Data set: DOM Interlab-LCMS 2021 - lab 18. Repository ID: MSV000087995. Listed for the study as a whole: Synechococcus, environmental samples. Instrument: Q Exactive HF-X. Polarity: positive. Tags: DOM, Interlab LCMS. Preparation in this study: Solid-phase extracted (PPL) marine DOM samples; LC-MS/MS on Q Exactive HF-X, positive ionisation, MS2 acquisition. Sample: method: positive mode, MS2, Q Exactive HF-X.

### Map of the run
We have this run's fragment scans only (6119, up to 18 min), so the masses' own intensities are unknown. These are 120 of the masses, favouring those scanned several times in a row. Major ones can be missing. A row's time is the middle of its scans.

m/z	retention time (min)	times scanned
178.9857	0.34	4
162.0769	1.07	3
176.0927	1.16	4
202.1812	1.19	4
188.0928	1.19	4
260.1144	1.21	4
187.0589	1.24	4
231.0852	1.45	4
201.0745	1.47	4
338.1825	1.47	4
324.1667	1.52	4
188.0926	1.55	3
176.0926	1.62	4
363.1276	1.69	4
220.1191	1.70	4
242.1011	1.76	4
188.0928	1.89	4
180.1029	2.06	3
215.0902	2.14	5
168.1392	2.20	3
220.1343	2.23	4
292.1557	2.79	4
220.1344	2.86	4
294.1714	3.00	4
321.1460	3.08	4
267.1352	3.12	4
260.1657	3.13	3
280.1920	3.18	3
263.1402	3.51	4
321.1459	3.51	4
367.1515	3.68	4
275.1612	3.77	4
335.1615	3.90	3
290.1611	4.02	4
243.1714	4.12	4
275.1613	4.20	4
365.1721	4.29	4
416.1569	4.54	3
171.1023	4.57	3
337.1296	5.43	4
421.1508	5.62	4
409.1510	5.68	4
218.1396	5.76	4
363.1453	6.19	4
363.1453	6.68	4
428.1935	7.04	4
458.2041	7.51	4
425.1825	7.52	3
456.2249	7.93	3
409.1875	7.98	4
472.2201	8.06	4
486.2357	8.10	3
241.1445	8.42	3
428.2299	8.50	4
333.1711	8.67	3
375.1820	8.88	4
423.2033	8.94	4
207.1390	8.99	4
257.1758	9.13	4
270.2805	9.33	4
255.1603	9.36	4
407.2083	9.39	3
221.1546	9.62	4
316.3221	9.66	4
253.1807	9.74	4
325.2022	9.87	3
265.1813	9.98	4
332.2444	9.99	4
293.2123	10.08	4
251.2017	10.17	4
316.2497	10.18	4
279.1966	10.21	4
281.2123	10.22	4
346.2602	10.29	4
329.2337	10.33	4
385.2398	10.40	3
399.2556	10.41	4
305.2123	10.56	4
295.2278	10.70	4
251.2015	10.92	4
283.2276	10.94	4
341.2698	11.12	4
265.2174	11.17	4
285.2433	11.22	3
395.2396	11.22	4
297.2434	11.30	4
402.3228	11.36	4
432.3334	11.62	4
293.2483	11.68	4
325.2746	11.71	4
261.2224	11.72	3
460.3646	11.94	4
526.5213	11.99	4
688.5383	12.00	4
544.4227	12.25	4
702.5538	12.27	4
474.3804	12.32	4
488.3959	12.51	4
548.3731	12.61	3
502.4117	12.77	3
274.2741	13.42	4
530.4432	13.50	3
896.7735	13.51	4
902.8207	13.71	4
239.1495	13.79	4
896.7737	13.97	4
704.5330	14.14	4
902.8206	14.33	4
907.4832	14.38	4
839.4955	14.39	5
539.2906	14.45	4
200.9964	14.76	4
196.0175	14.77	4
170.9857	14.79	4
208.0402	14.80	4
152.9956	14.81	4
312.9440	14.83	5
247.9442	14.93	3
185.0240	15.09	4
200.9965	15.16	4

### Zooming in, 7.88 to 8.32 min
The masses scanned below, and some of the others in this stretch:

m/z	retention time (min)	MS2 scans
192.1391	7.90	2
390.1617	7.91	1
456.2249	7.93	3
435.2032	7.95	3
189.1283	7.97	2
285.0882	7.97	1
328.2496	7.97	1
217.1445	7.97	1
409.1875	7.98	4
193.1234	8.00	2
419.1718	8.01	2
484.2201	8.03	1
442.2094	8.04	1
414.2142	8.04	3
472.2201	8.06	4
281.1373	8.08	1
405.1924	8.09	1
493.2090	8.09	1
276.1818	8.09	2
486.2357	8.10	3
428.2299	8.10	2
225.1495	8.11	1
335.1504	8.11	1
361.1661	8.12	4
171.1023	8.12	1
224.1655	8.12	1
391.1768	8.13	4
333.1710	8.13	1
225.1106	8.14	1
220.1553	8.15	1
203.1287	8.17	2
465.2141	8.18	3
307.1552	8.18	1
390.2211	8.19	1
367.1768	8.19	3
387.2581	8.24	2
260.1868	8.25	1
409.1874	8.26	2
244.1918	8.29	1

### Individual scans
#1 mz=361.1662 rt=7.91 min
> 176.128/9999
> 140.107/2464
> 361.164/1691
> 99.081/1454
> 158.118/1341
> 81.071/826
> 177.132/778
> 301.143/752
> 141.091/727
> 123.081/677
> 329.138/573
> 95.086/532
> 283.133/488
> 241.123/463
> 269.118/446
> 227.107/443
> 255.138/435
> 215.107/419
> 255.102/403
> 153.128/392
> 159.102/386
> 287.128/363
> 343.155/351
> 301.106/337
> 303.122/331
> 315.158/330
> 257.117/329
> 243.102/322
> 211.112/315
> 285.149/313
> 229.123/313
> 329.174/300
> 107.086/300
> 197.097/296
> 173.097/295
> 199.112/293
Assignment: Tentative composition C20H25O6+. Some main peaks are unassigned, so the spectrum may be mixed.

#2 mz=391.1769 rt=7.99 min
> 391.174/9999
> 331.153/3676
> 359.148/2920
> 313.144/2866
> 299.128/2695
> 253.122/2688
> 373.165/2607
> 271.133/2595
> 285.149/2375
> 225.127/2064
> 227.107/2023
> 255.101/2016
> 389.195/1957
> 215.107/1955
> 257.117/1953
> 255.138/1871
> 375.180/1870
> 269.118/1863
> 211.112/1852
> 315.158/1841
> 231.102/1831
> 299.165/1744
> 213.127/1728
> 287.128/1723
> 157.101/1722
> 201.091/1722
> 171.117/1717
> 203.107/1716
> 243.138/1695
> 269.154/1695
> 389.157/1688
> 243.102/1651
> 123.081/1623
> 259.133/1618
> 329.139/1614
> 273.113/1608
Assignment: C21H27O7+; most likely C21H26O7 as [M+H]+. No structure assigned.
Peak assignments: 391.174 = C21H27O7+ (precursor); 373.165 = C21H25O6+ (loss of H2O); 359.148 = C20H23O6+ (loss of CH4O); 331.153 = C19H23O5+ (loss of C2H4O2); 329.139 = C19H21O5+ (loss of C2H6O2); 315.158 = C19H23O4+ (loss of C2H4O3); 313.144 = C19H21O4+ (loss of C2H6O3); 299.165 = C19H23O3+ (loss of C2H4O4); 299.128 = C18H19O4+ (loss of C3H8O3); 287.128 = C17H19O4+ (loss of C4H8O3); 285.149 = C18H21O3+ (loss of C3H6O4); 273.113 = C16H17O4+ (loss of C5H10O3); 271.133 = C17H19O3+ (loss of C4H8O4); 269.154 = C18H21O2+ (loss of C3H6O5); 269.118 = C17H17O3+ (loss of C4H10O4); 259.133 = C16H19O3+ (loss of C5H8O4); 257.117 = C16H17O3+ (loss of C5H10O4); 255.138 = C17H19O2+ (loss of C4H8O5); 255.101 = C16H15O3+ (loss of C5H12O4); 253.122 = C17H17O2+ (loss of C4H10O5); 243.138 = C16H19O2+ (loss of C5H8O5); 243.102 = C15H15O3+ (loss of C6H12O4); 231.102 = C14H15O3+ (loss of C7H12O4); 227.107 = C15H15O2+ (loss of C6H12O5); 225.127 = C16H17O+ (loss of C5H10O6); 215.107 = C14H15O2+ (loss of C7H12O5); 213.127 = C15H17O+ (loss of C6H10O6); 211.112 = C15H15O+ (loss of C6H12O6); 203.107 = C13H15O2+ (loss of C8H12O5); 201.091 = C13H13O2+ (loss of C8H14O5); 171.117 = C13H15+; 157.101 = C12H13+; 123.081 = C8H11O+

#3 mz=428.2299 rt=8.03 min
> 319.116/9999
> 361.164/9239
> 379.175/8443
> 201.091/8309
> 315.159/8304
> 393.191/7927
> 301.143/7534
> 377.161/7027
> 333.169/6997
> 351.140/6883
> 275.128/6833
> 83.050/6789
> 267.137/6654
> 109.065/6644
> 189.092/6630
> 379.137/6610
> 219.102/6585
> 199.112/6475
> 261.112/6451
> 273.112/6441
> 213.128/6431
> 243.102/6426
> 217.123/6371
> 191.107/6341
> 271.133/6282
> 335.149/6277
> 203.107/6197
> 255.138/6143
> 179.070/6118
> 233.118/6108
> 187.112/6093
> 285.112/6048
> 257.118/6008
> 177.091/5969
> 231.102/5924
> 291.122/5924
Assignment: Tentative composition C21H34NO8+.
Peak assignments: 393.191 = C21H29O7+ (loss of H2O + NH3); 379.175 = C20H27O7+; 361.164 = C20H25O6+; 335.149 = C18H23O6+; 333.169 = C19H25O5+; 315.159 = C19H23O4+; 301.143 = C18H21O4+; 267.137 = C18H19O2+; 233.118 = C14H17O3+ (loss of C7H17NO5); 231.102 = C14H15O3+; 219.102 = C13H15O3+; 217.123 = C14H17O2+; 213.128 = C15H17O+; 203.107 = C13H15O2+; 201.091 = C13H13O2+; 199.112 = C14H15O+; 191.107 = C12H15O2+; 189.092 = C12H13O2+; 187.112 = C13H15O+; 179.070 = C10H11O3+; 177.091 = C11H13O2+; 109.065 = C7H9O+; 83.050 = C5H7O+
Structure candidates for C21H30O8 [M+NH4]+, most likely first: C=C1C(=O)OC2CC(CO)C3(OC)CC(O)C(C)(CC(OC(=O)C(C)=CC)C12)O3: 0.10; C=C1C(=O)OC2CC(CO)C3(O)CC(OC)C(C)(CC(OC(=O)C(C)=CC)C12)O3: 0.05; CC(=O)OC1CC2C(C)(O)CC(OC(=O)C(C)C)C3C(C)C(=O)OC3C23OC13C: 0.04; other: 0.81

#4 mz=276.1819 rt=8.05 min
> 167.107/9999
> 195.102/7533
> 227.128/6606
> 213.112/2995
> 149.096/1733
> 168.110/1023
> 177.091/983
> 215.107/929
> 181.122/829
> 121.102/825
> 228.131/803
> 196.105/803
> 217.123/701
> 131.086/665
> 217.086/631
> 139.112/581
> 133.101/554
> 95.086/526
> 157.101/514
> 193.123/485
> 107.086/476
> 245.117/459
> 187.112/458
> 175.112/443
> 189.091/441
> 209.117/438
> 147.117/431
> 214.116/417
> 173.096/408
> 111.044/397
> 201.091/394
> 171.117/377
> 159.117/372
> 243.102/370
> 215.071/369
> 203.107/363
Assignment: C13H26NO5+; most likely C13H22O5 as [M+NH4]+. No structure assigned.
Peak assignments: 227.128 = C12H19O4+; 213.112 = C11H17O4+; 209.117 = C12H17O3+; 195.102 = C11H15O3+; 193.123 = C12H17O2+; 187.112 = C13H15O+; 181.122 = C11H17O2+; 177.091 = C11H13O2+; 175.112 = C12H15O+; 173.096 = C12H13O+; 167.107 = C10H15O2+; 157.101 = C12H13+; 149.096 = C10H13O+; 147.117 = C11H15+; 139.112 = C9H15O+ (loss of C4H11NO4); 133.101 = C10H13+; 131.086 = C10H11+; 121.102 = C9H13+; 107.086 = C8H11+; 95.086 = C7H11+ (loss of C6H15NO5)
Structure candidates for C13H22O5 [M+NH4]+, most likely first: dimethyl 4-oxoundecanedioate, COC(=O)CCCCCCC(=O)CCC(=O)OC: 0.43; dimethyl 6-oxoundecanedioate, COC(=O)CCCCC(=O)CCCCC(=O)OC: 0.09; dimethyl 5-oxoundecanedioate, COC(=O)CCCCCC(=O)CCCC(=O)OC: 0.06; dimethyl 2-(4-oxobutyl)heptanedioate, COC(=O)CCCCC(CCCC=O)C(=O)OC: 0.06; other: 0.36

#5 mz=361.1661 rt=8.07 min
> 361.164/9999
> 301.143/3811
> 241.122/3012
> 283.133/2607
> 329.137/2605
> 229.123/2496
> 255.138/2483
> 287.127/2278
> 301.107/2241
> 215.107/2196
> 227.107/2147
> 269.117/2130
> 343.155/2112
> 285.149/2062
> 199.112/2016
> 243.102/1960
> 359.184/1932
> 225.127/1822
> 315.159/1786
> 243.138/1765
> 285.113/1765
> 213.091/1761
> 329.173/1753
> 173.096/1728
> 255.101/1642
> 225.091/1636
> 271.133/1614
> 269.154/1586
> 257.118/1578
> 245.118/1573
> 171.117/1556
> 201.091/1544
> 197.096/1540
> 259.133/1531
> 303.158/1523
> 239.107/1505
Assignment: Ion formula C20H25O6+; adduct and structure open.
Peak assignments: 361.164 = C20H25O6+ (precursor); 343.155 = C20H23O5+ (loss of H2O); 315.159 = C19H23O4+ (loss of CH2O2); 303.158 = C18H23O4+ (loss of C2H2O2); 301.143 = C18H21O4+ (loss of C2H4O2); 301.107 = C17H17O5+ (loss of C3H8O); 287.127 = C17H19O4+ (loss of C3H6O2); 285.149 = C18H21O3+ (loss of C2H4O3); 285.113 = C17H17O4+ (loss of C3H8O2); 283.133 = C18H19O3+ (loss of C2H6O3); 271.133 = C17H19O3+ (loss of C3H6O3); 269.154 = C18H21O2+ (loss of C2H4O4); 269.117 = C17H17O3+ (loss of C3H8O3); 259.133 = C16H19O3+ (loss of C4H6O3); 257.118 = C16H17O3+ (loss of C4H8O3); 255.138 = C17H19O2+ (loss of C3H6O4); 255.101 = C16H15O3+ (loss of C4H10O3); 245.118 = C15H17O3+ (loss of C5H8O3); 243.138 = C16H19O2+ (loss of C4H6O4); 243.102 = C15H15O3+ (loss of C5H10O3); 241.122 = C16H17O2+ (loss of C4H8O4); 239.107 = C16H15O2+ (loss of C4H10O4); 229.123 = C15H17O2+ (loss of C5H8O4); 227.107 = C15H15O2+ (loss of C5H10O4); 225.127 = C16H17O+ (loss of C4H8O5); 225.091 = C15H13O2+ (loss of C5H12O4); 215.107 = C14H15O2+ (loss of C6H10O4); 213.091 = C14H13O2+ (loss of C6H12O4); 201.091 = C13H13O2+ (loss of C7H12O4); 199.112 = C14H15O+ (loss of C6H10O5); 197.096 = C14H13O+ (loss of C6H12O5); 173.096 = C12H13O+ (loss of C8H12O5); 171.117 = C13H15+ (loss of C7H10O6)

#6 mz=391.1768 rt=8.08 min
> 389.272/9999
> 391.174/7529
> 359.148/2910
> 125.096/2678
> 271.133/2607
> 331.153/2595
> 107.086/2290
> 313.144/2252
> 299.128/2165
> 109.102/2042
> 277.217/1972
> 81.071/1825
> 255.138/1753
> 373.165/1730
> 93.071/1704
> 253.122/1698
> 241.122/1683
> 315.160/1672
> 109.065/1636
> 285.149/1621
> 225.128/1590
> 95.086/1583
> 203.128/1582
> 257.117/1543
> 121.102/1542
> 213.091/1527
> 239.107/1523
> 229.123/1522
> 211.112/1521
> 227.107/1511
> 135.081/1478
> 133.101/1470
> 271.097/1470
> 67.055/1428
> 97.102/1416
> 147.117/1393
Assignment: C21H27O7+; most likely C21H26O7 as [M+H]+. No structure assigned.
Peak assignments: 391.174 = C21H27O7+ (precursor); 373.165 = C21H25O6+ (loss of H2O); 359.148 = C20H23O6+ (loss of CH4O); 315.160 = C19H23O4+ (loss of C2H4O3); 313.144 = C19H21O4+ (loss of C2H6O3); 299.128 = C18H19O4+ (loss of C3H8O3); 285.149 = C18H21O3+ (loss of C3H6O4); 271.133 = C17H19O3+ (loss of C4H8O4); 271.097 = C16H15O4+ (loss of C5H12O3); 257.117 = C16H17O3+ (loss of C5H10O4); 255.138 = C17H19O2+ (loss of C4H8O5); 253.122 = C17H17O2+ (loss of C4H10O5); 241.122 = C16H17O2+ (loss of C5H10O5); 239.107 = C16H15O2+ (loss of C5H12O5); 229.123 = C15H17O2+ (loss of C6H10O5); 227.107 = C15H15O2+ (loss of C6H12O5); 225.128 = C16H17O+ (loss of C5H10O6); 213.091 = C14H13O2+ (loss of C7H14O5); 211.112 = C15H15O+ (loss of C6H12O6); 203.128 = C10H19O4+ (loss of C11H8O3); 147.117 = C11H15+; 135.081 = C9H11O+; 133.101 = C10H13+; 125.096 = C8H13O+; 121.102 = C9H13+; 109.102 = C8H13+; 109.065 = C7H9O+; 107.086 = C8H11+; 97.102 = C7H13+; 95.086 = C7H11+; 93.071 = C7H9+; 81.071 = C6H9+; 67.055 = C5H7+
Structure candidates for C21H26O7 [M+H]+, most likely first: C=C1CC23CC1(O)CCC2C12C=COC(O1)C(C)(C(=O)OC)C2C3C(=O)OC: 0.15; Salvinorin B, COC(=O)C1CC(O)C(=O)C2C1(C)CCC1C(=O)OC(c3ccoc3)CC12C: 0.11; COC(=O)C1=CCCC2C13CCC(C)C21CC(C2=CC(OC)OC2=O)OC1O3: 0.04; COC1=CC(O)C2CC3OC(=O)CC4C(C)=C(OC)C(=O)C(C2(C)C1=O)C34C: 0.03; other: 0.67

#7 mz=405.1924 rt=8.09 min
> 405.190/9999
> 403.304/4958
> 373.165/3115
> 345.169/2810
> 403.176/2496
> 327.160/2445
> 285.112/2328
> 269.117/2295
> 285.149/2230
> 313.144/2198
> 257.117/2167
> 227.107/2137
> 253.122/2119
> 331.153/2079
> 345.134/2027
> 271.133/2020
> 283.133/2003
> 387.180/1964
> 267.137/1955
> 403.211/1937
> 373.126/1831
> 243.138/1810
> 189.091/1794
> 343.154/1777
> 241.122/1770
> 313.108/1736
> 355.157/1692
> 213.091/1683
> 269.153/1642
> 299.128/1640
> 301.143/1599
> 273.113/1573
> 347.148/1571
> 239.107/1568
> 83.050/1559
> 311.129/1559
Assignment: C22H29O7+; most likely C22H28O7 as [M+H]+. No structure assigned.
Peak assignments: 405.190 = C22H29O7+ (precursor); 387.180 = C22H27O6+ (loss of H2O); 373.165 = C21H25O6+ (loss of CH4O); 347.148 = C19H23O6+ (loss of C3H6O); 345.169 = C20H25O5+ (loss of C2H4O2); 345.134 = C19H21O6+ (loss of C3H8O); 343.154 = C20H23O5+ (loss of C2H6O2); 331.153 = C19H23O5+ (loss of C3H6O2); 327.160 = C20H23O4+ (loss of C2H6O3); 313.144 = C19H21O4+ (loss of C3H8O3); 311.129 = C19H19O4+; 301.143 = C18H21O4+ (loss of C4H8O3); 299.128 = C18H19O4+ (loss of C4H10O3); 285.149 = C18H21O3+ (loss of C4H8O4); 285.112 = C17H17O4+ (loss of C5H12O3); 283.133 = C18H19O3+ (loss of C4H10O4); 273.113 = C16H17O4+ (loss of C6H12O3); 271.133 = C17H19O3+ (loss of C5H10O4); 269.153 = C18H21O2+ (loss of C4H8O5); 269.117 = C17H17O3+ (loss of C5H12O4); 267.137 = C18H19O2+ (loss of C4H10O5); 257.117 = C16H17O3+ (loss of C6H12O4); 253.122 = C17H17O2+ (loss of C5H12O5); 243.138 = C16H19O2+ (loss of C6H10O5); 241.122 = C16H17O2+ (loss of C6H12O5); 239.107 = C16H15O2+ (loss of C6H14O5); 227.107 = C15H15O2+ (loss of C7H14O5); 213.091 = C14H13O2+ (loss of C8H16O5); 189.091 = C12H13O2+; 83.050 = C5H7O+
Structure candidates for C22H28O7 [M+H]+, most likely first: COC(=O)C1CC(OC)C(=O)C2C1(C)CCC1C(=O)OC(c3ccoc3)CC12C: 0.19; other: 0.81

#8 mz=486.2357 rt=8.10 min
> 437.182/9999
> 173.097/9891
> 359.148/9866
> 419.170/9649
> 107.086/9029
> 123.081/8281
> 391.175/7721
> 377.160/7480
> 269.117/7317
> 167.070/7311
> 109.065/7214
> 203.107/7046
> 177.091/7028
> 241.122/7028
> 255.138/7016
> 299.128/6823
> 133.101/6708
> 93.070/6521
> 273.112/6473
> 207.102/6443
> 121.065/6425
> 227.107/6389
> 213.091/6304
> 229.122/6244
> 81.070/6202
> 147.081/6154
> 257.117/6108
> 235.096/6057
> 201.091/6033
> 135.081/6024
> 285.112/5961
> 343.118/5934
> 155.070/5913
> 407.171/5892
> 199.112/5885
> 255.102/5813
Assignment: Tentative composition C23H36NO10+. This spectrum alone may not be enough to confirm it.
Peak assignments: 437.182 = C22H29O9+; 419.170 = C22H27O8+; 407.171 = C21H27O8+; 391.175 = C21H27O7+; 377.160 = C20H25O7+; 257.117 = C16H17O3+; 255.138 = C17H19O2+; 255.102 = C16H15O3+; 241.122 = C16H17O2+; 235.096 = C13H15O4+; 229.122 = C15H17O2+; 227.107 = C15H15O2+; 213.091 = C14H13O2+; 207.102 = C12H15O3+; 203.107 = C13H15O2+; 201.091 = C13H13O2+; 199.112 = C14H15O+; 177.091 = C11H13O2+; 173.097 = C12H13O+; 167.070 = C9H11O3+; 155.070 = C8H11O3+; 147.081 = C10H11O+; 135.081 = C9H11O+; 133.101 = C10H13+; 123.081 = C8H11O+; 121.065 = C8H9O+; 109.065 = C7H9O+; 107.086 = C8H11+; 93.070 = C7H9+; 81.070 = C6H9+

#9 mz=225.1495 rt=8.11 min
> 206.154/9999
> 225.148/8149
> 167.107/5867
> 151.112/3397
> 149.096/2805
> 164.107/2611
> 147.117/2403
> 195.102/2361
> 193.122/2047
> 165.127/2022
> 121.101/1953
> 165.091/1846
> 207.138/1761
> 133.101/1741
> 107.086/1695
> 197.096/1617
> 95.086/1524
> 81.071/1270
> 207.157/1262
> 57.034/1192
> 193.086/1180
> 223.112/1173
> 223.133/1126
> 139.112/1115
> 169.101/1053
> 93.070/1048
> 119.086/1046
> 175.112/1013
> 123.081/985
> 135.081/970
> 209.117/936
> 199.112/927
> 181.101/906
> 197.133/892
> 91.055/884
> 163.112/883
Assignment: C13H21O3+; most likely C13H20O3 as [M+H]+. No structure assigned.
Peak assignments: 225.148 = C13H21O3+ (precursor); 209.117 = C12H17O3+ (loss of CH4); 207.138 = C13H19O2+ (loss of H2O); 195.102 = C11H15O3+ (loss of C2H6); 193.122 = C12H17O2+ (loss of CH4O); 175.112 = C12H15O+; 167.107 = C10H15O2+ (loss of C3H6O); 165.127 = C11H17O+ (loss of C2H4O2); 165.091 = C10H13O2+ (loss of C3H8O); 163.112 = C11H15O+ (loss of C2H6O2); 151.112 = C10H15O+ (loss of C3H6O2); 149.096 = C10H13O+ (loss of C3H8O2); 147.117 = C11H15+ (loss of C2H6O3); 139.112 = C9H15O+ (loss of C4H6O2); 135.081 = C9H11O+ (loss of C4H10O2); 133.101 = C10H13+ (loss of C3H8O3); 123.081 = C8H11O+ (loss of C5H10O2); 121.101 = C9H13+ (loss of C4H8O3); 119.086 = C9H11+ (loss of C4H10O3); 107.086 = C8H11+ (loss of C5H10O3); 95.086 = C7H11+ (loss of C6H10O3); 93.070 = C7H9+ (loss of C6H12O3); 91.055 = C7H7+ (loss of C6H14O3); 81.071 = C6H9+ (loss of C7H12O3); 57.034 = C3H5O+ (loss of C10H16O2)

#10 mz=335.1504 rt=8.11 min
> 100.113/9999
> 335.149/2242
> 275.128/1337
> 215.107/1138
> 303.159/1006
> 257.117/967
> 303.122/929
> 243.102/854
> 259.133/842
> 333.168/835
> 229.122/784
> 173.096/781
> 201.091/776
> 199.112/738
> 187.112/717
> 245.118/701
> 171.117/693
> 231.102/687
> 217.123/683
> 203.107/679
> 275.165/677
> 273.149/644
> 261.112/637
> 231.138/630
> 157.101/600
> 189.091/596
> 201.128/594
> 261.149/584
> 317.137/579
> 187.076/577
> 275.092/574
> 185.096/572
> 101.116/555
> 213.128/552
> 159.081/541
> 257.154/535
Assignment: Tentative composition C18H23O6+. Some main peaks are unassigned, so the spectrum may be mixed.

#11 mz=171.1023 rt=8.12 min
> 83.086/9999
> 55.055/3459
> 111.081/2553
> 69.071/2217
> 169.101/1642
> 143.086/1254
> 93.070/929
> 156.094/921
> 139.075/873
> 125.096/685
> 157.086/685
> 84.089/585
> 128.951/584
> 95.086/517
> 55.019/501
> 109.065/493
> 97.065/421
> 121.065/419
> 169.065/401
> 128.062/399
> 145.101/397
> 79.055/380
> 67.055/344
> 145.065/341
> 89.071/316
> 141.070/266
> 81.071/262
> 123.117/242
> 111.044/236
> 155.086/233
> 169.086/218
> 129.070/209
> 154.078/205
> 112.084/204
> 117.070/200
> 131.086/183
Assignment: Ion formula C9H15O3+; adduct and structure open.
Peak assignments: 157.086 = C8H13O3+ (loss of CH2); 139.075 = C8H11O2+ (loss of CH4O); 125.096 = C8H13O+ (loss of CH2O2); 121.065 = C8H9O+; 111.081 = C7H11O+ (loss of C2H4O2); 109.065 = C7H9O+ (loss of C2H6O2); 97.065 = C6H9O+ (loss of C3H6O2); 95.086 = C7H11+ (loss of C2H4O3); 93.070 = C7H9+ (loss of C2H6O3); 83.086 = C6H11+ (loss of C3H4O3); 69.071 = C5H9+ (loss of C4H6O3); 55.055 = C4H7+ (loss of C5H8O3); 55.019 = C3H3O+ (loss of C6H12O2)

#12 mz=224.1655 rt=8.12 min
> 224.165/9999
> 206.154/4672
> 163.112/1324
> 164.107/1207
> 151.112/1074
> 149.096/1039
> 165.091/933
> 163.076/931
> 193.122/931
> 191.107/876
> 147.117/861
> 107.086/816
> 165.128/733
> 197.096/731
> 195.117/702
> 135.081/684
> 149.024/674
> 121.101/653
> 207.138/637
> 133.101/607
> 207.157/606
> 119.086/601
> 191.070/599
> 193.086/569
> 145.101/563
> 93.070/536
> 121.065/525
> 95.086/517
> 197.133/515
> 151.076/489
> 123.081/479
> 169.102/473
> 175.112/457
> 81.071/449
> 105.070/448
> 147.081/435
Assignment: Ion formula C13H22NO2+; adduct and structure open.
Peak assignments: 224.165 = C13H22NO2+ (precursor); 207.138 = C13H19O2+ (loss of NH3); 206.154 = C13H20NO+ (loss of H2O); 193.122 = C12H17O2+ (loss of CH5N); 175.112 = C12H15O+; 165.128 = C11H17O+ (loss of C2H5NO); 165.091 = C10H13O2+ (loss of C3H9N); 164.107 = C10H14NO+ (loss of C3H8O); 163.112 = C11H15O+ (loss of C2H7NO); 151.112 = C10H15O+ (loss of C3H7NO); 151.076 = C9H11O2+ (loss of C4H11N); 149.096 = C10H13O+ (loss of C3H9NO); 147.117 = C11H15+ (loss of C2H7NO2); 147.081 = C10H11O+; 145.101 = C11H13+; 135.081 = C9H11O+ (loss of C4H11NO); 133.101 = C10H13+ (loss of C3H9NO2); 123.081 = C8H11O+ (loss of C5H11NO); 121.101 = C9H13+ (loss of C4H9NO2); 121.065 = C8H9O+ (loss of C5H13NO); 119.086 = C9H11+ (loss of C4H11NO2); 107.086 = C8H11+ (loss of C5H11NO2); 105.070 = C8H9+ (loss of C5H13NO2); 95.086 = C7H11+ (loss of C6H11NO2); 93.070 = C7H9+ (loss of C6H13NO2); 81.071 = C6H9+ (loss of C7H13NO2)

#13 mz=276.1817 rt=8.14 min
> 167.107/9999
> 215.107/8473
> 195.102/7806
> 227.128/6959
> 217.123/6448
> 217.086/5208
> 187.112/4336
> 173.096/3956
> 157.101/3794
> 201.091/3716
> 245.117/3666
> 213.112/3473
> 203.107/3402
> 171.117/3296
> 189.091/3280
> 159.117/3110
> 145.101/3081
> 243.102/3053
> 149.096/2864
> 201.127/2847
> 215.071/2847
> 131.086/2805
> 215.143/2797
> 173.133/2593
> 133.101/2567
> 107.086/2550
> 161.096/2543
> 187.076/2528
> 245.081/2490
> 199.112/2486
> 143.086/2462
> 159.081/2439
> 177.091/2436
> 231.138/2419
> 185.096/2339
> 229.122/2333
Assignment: Tentative composition C13H26NO5+.

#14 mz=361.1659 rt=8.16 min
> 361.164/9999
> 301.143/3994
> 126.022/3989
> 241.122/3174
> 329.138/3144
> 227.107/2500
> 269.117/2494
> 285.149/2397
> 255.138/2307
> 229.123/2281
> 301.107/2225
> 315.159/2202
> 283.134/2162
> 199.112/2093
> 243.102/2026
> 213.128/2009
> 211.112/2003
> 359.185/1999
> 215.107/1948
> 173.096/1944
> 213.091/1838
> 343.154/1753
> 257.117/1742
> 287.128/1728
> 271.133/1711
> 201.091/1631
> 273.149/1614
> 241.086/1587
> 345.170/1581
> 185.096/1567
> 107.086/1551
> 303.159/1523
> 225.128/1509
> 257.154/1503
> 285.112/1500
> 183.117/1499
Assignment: C20H25O6+; most likely C20H24O6 as [M+H]+. No structure assigned.
Peak assignments: 361.164 = C20H25O6+ (precursor); 343.154 = C20H23O5+ (loss of H2O); 329.138 = C19H21O5+ (loss of CH4O); 315.159 = C19H23O4+ (loss of CH2O2); 303.159 = C18H23O4+ (loss of C2H2O2); 301.143 = C18H21O4+ (loss of C2H4O2); 301.107 = C17H17O5+ (loss of C3H8O); 287.128 = C17H19O4+ (loss of C3H6O2); 285.149 = C18H21O3+ (loss of C2H4O3); 285.112 = C17H17O4+ (loss of C3H8O2); 283.134 = C18H19O3+ (loss of C2H6O3); 273.149 = C17H21O3+ (loss of C3H4O3); 271.133 = C17H19O3+ (loss of C3H6O3); 269.117 = C17H17O3+ (loss of C3H8O3); 257.154 = C17H21O2+ (loss of C3H4O4); 257.117 = C16H17O3+ (loss of C4H8O3); 255.138 = C17H19O2+ (loss of C3H6O4); 243.102 = C15H15O3+ (loss of C5H10O3); 241.122 = C16H17O2+ (loss of C4H8O4); 241.086 = C15H13O3+ (loss of C5H12O3); 229.123 = C15H17O2+ (loss of C5H8O4); 227.107 = C15H15O2+ (loss of C5H10O4); 225.128 = C16H17O+ (loss of C4H8O5); 215.107 = C14H15O2+ (loss of C6H10O4); 213.128 = C15H17O+ (loss of C5H8O5); 213.091 = C14H13O2+ (loss of C6H12O4); 211.112 = C15H15O+ (loss of C5H10O5); 201.091 = C13H13O2+ (loss of C7H12O4); 199.112 = C14H15O+ (loss of C6H10O5); 185.096 = C13H13O+ (loss of C7H12O5); 183.117 = C14H15+ (loss of C6H10O6); 173.096 = C12H13O+ (loss of C8H12O5); 107.086 = C8H11+

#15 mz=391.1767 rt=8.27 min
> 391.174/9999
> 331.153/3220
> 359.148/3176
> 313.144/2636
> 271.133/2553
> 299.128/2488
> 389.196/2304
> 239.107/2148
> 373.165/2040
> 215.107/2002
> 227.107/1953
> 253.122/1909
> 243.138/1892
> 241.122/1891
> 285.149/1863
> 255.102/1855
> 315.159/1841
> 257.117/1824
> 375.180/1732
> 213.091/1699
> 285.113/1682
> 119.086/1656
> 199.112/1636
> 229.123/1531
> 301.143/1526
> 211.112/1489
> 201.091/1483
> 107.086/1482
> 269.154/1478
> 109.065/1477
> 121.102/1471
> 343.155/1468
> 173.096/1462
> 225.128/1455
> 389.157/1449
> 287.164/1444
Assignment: C21H27O7+; most likely C21H26O7 as [M+H]+. No structure assigned.
Peak assignments: 391.174 = C21H27O7+ (precursor); 373.165 = C21H25O6+ (loss of H2O); 359.148 = C20H23O6+ (loss of CH4O); 343.155 = C20H23O5+ (loss of CH4O2); 331.153 = C19H23O5+ (loss of C2H4O2); 315.159 = C19H23O4+ (loss of C2H4O3); 313.144 = C19H21O4+ (loss of C2H6O3); 301.143 = C18H21O4+ (loss of C3H6O3); 299.128 = C18H19O4+ (loss of C3H8O3); 287.164 = C18H23O3+ (loss of C3H4O4); 285.149 = C18H21O3+ (loss of C3H6O4); 285.113 = C17H17O4+ (loss of C4H10O3); 271.133 = C17H19O3+ (loss of C4H8O4); 269.154 = C18H21O2+ (loss of C3H6O5); 257.117 = C16H17O3+ (loss of C5H10O4); 255.102 = C16H15O3+ (loss of C5H12O4); 253.122 = C17H17O2+ (loss of C4H10O5); 243.138 = C16H19O2+ (loss of C5H8O5); 241.122 = C16H17O2+ (loss of C5H10O5); 239.107 = C16H15O2+ (loss of C5H12O5); 229.123 = C15H17O2+ (loss of C6H10O5); 227.107 = C15H15O2+ (loss of C6H12O5); 225.128 = C16H17O+ (loss of C5H10O6); 215.107 = C14H15O2+ (loss of C7H12O5); 213.091 = C14H13O2+ (loss of C7H14O5); 211.112 = C15H15O+ (loss of C6H12O6); 201.091 = C13H13O2+ (loss of C8H14O5); 199.112 = C14H15O+ (loss of C7H12O6); 173.096 = C12H13O+; 121.102 = C9H13+; 119.086 = C9H11+; 109.065 = C7H9O+; 107.086 = C8H11+

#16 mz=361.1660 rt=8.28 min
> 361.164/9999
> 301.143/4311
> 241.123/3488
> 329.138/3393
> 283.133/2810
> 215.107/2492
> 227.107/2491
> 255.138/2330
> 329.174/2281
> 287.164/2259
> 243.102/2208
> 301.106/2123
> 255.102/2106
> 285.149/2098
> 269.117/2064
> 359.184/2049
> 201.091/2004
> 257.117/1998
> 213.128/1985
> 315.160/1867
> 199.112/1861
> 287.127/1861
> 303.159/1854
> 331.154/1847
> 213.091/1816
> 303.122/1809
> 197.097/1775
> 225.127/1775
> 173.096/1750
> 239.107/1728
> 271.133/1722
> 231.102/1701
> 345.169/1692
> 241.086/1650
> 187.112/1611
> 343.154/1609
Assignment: Ion formula C20H25O6+; adduct and structure open.
Peak assignments: 361.164 = C20H25O6+ (precursor); 343.154 = C20H23O5+ (loss of H2O); 331.154 = C19H23O5+ (loss of CH2O); 329.138 = C19H21O5+ (loss of CH4O); 315.160 = C19H23O4+ (loss of CH2O2); 303.159 = C18H23O4+ (loss of C2H2O2); 303.122 = C17H19O5+ (loss of C3H6O); 301.143 = C18H21O4+ (loss of C2H4O2); 301.106 = C17H17O5+ (loss of C3H8O); 287.164 = C18H23O3+ (loss of C2H2O3); 287.127 = C17H19O4+ (loss of C3H6O2); 285.149 = C18H21O3+ (loss of C2H4O3); 283.133 = C18H19O3+ (loss of C2H6O3); 271.133 = C17H19O3+ (loss of C3H6O3); 269.117 = C17H17O3+ (loss of C3H8O3); 257.117 = C16H17O3+ (loss of C4H8O3); 255.138 = C17H19O2+ (loss of C3H6O4); 255.102 = C16H15O3+ (loss of C4H10O3); 243.102 = C15H15O3+ (loss of C5H10O3); 241.123 = C16H17O2+ (loss of C4H8O4); 241.086 = C15H13O3+ (loss of C5H12O3); 239.107 = C16H15O2+ (loss of C4H10O4); 231.102 = C14H15O3+ (loss of C6H10O3); 227.107 = C15H15O2+ (loss of C5H10O4); 225.127 = C16H17O+ (loss of C4H8O5); 215.107 = C14H15O2+ (loss of C6H10O4); 213.128 = C15H17O+ (loss of C5H8O5); 213.091 = C14H13O2+ (loss of C6H12O4); 201.091 = C13H13O2+ (loss of C7H12O4); 199.112 = C14H15O+ (loss of C6H10O5); 197.097 = C14H13O+ (loss of C6H12O5); 187.112 = C13H15O+ (loss of C7H10O5); 173.096 = C12H13O+ (loss of C8H12O5)

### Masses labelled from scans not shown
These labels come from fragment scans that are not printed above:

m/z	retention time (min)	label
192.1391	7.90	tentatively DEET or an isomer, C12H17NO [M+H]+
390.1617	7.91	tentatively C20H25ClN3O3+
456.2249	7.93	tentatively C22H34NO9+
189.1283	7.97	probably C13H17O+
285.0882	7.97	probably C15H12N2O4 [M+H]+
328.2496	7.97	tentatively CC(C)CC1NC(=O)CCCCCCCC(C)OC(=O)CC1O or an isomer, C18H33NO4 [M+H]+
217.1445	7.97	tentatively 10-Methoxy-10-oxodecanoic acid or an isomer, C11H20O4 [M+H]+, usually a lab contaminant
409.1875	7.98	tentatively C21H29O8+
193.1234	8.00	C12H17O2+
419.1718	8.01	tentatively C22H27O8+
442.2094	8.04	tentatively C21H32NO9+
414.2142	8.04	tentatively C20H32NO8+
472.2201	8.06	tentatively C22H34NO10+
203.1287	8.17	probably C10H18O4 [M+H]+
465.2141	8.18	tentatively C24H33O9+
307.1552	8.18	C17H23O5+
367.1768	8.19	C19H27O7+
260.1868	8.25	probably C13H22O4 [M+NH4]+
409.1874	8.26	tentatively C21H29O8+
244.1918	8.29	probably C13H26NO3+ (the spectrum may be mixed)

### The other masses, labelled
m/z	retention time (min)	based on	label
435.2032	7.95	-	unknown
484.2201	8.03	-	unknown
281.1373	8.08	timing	probably [M+Na]+ of the molecule that gives 276.1818 (C13H22O5)
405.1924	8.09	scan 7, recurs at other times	probably C22H28O7 [M+H]+ (perhaps background, or a peak's tail)
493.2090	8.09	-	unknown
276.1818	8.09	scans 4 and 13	probably C13H22O5 [M+NH4]+
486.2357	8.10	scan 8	tentatively C23H36NO10+
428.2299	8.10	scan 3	tentatively C21H34NO8+
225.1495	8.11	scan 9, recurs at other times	probably C13H20O3 [M+H]+ (perhaps background, or a peak's tail)
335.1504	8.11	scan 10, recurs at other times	tentatively C18H23O6+ (the spectrum may be mixed) (perhaps background, or a peak's tail)
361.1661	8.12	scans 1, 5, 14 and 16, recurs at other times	probably C20H24O6 [M+H]+ (perhaps background, or a peak's tail)
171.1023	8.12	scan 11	C9H15O3+
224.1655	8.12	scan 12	C13H22NO2+
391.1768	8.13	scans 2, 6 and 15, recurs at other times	probably C21H26O7 [M+H]+ (perhaps background, or a peak's tail)
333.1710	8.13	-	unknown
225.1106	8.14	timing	probably [M+Na]+ of the molecule that gives 203.1287 (C10H18O4)
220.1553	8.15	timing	probably [M+NH4]+ of the molecule that gives 203.1287 (C10H18O4)
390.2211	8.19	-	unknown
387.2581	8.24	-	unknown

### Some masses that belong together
- At 8.09 min, 2 masses probably come from one molecule, C13H22O5: 276.1818 [M+NH4]+ and 281.1373 [M+Na]+.
- At 8.17 min, 3 masses probably come from one molecule, C10H18O4: 203.1287 [M+H]+, 225.1106 [M+Na]+ and 220.1553 [M+NH4]+.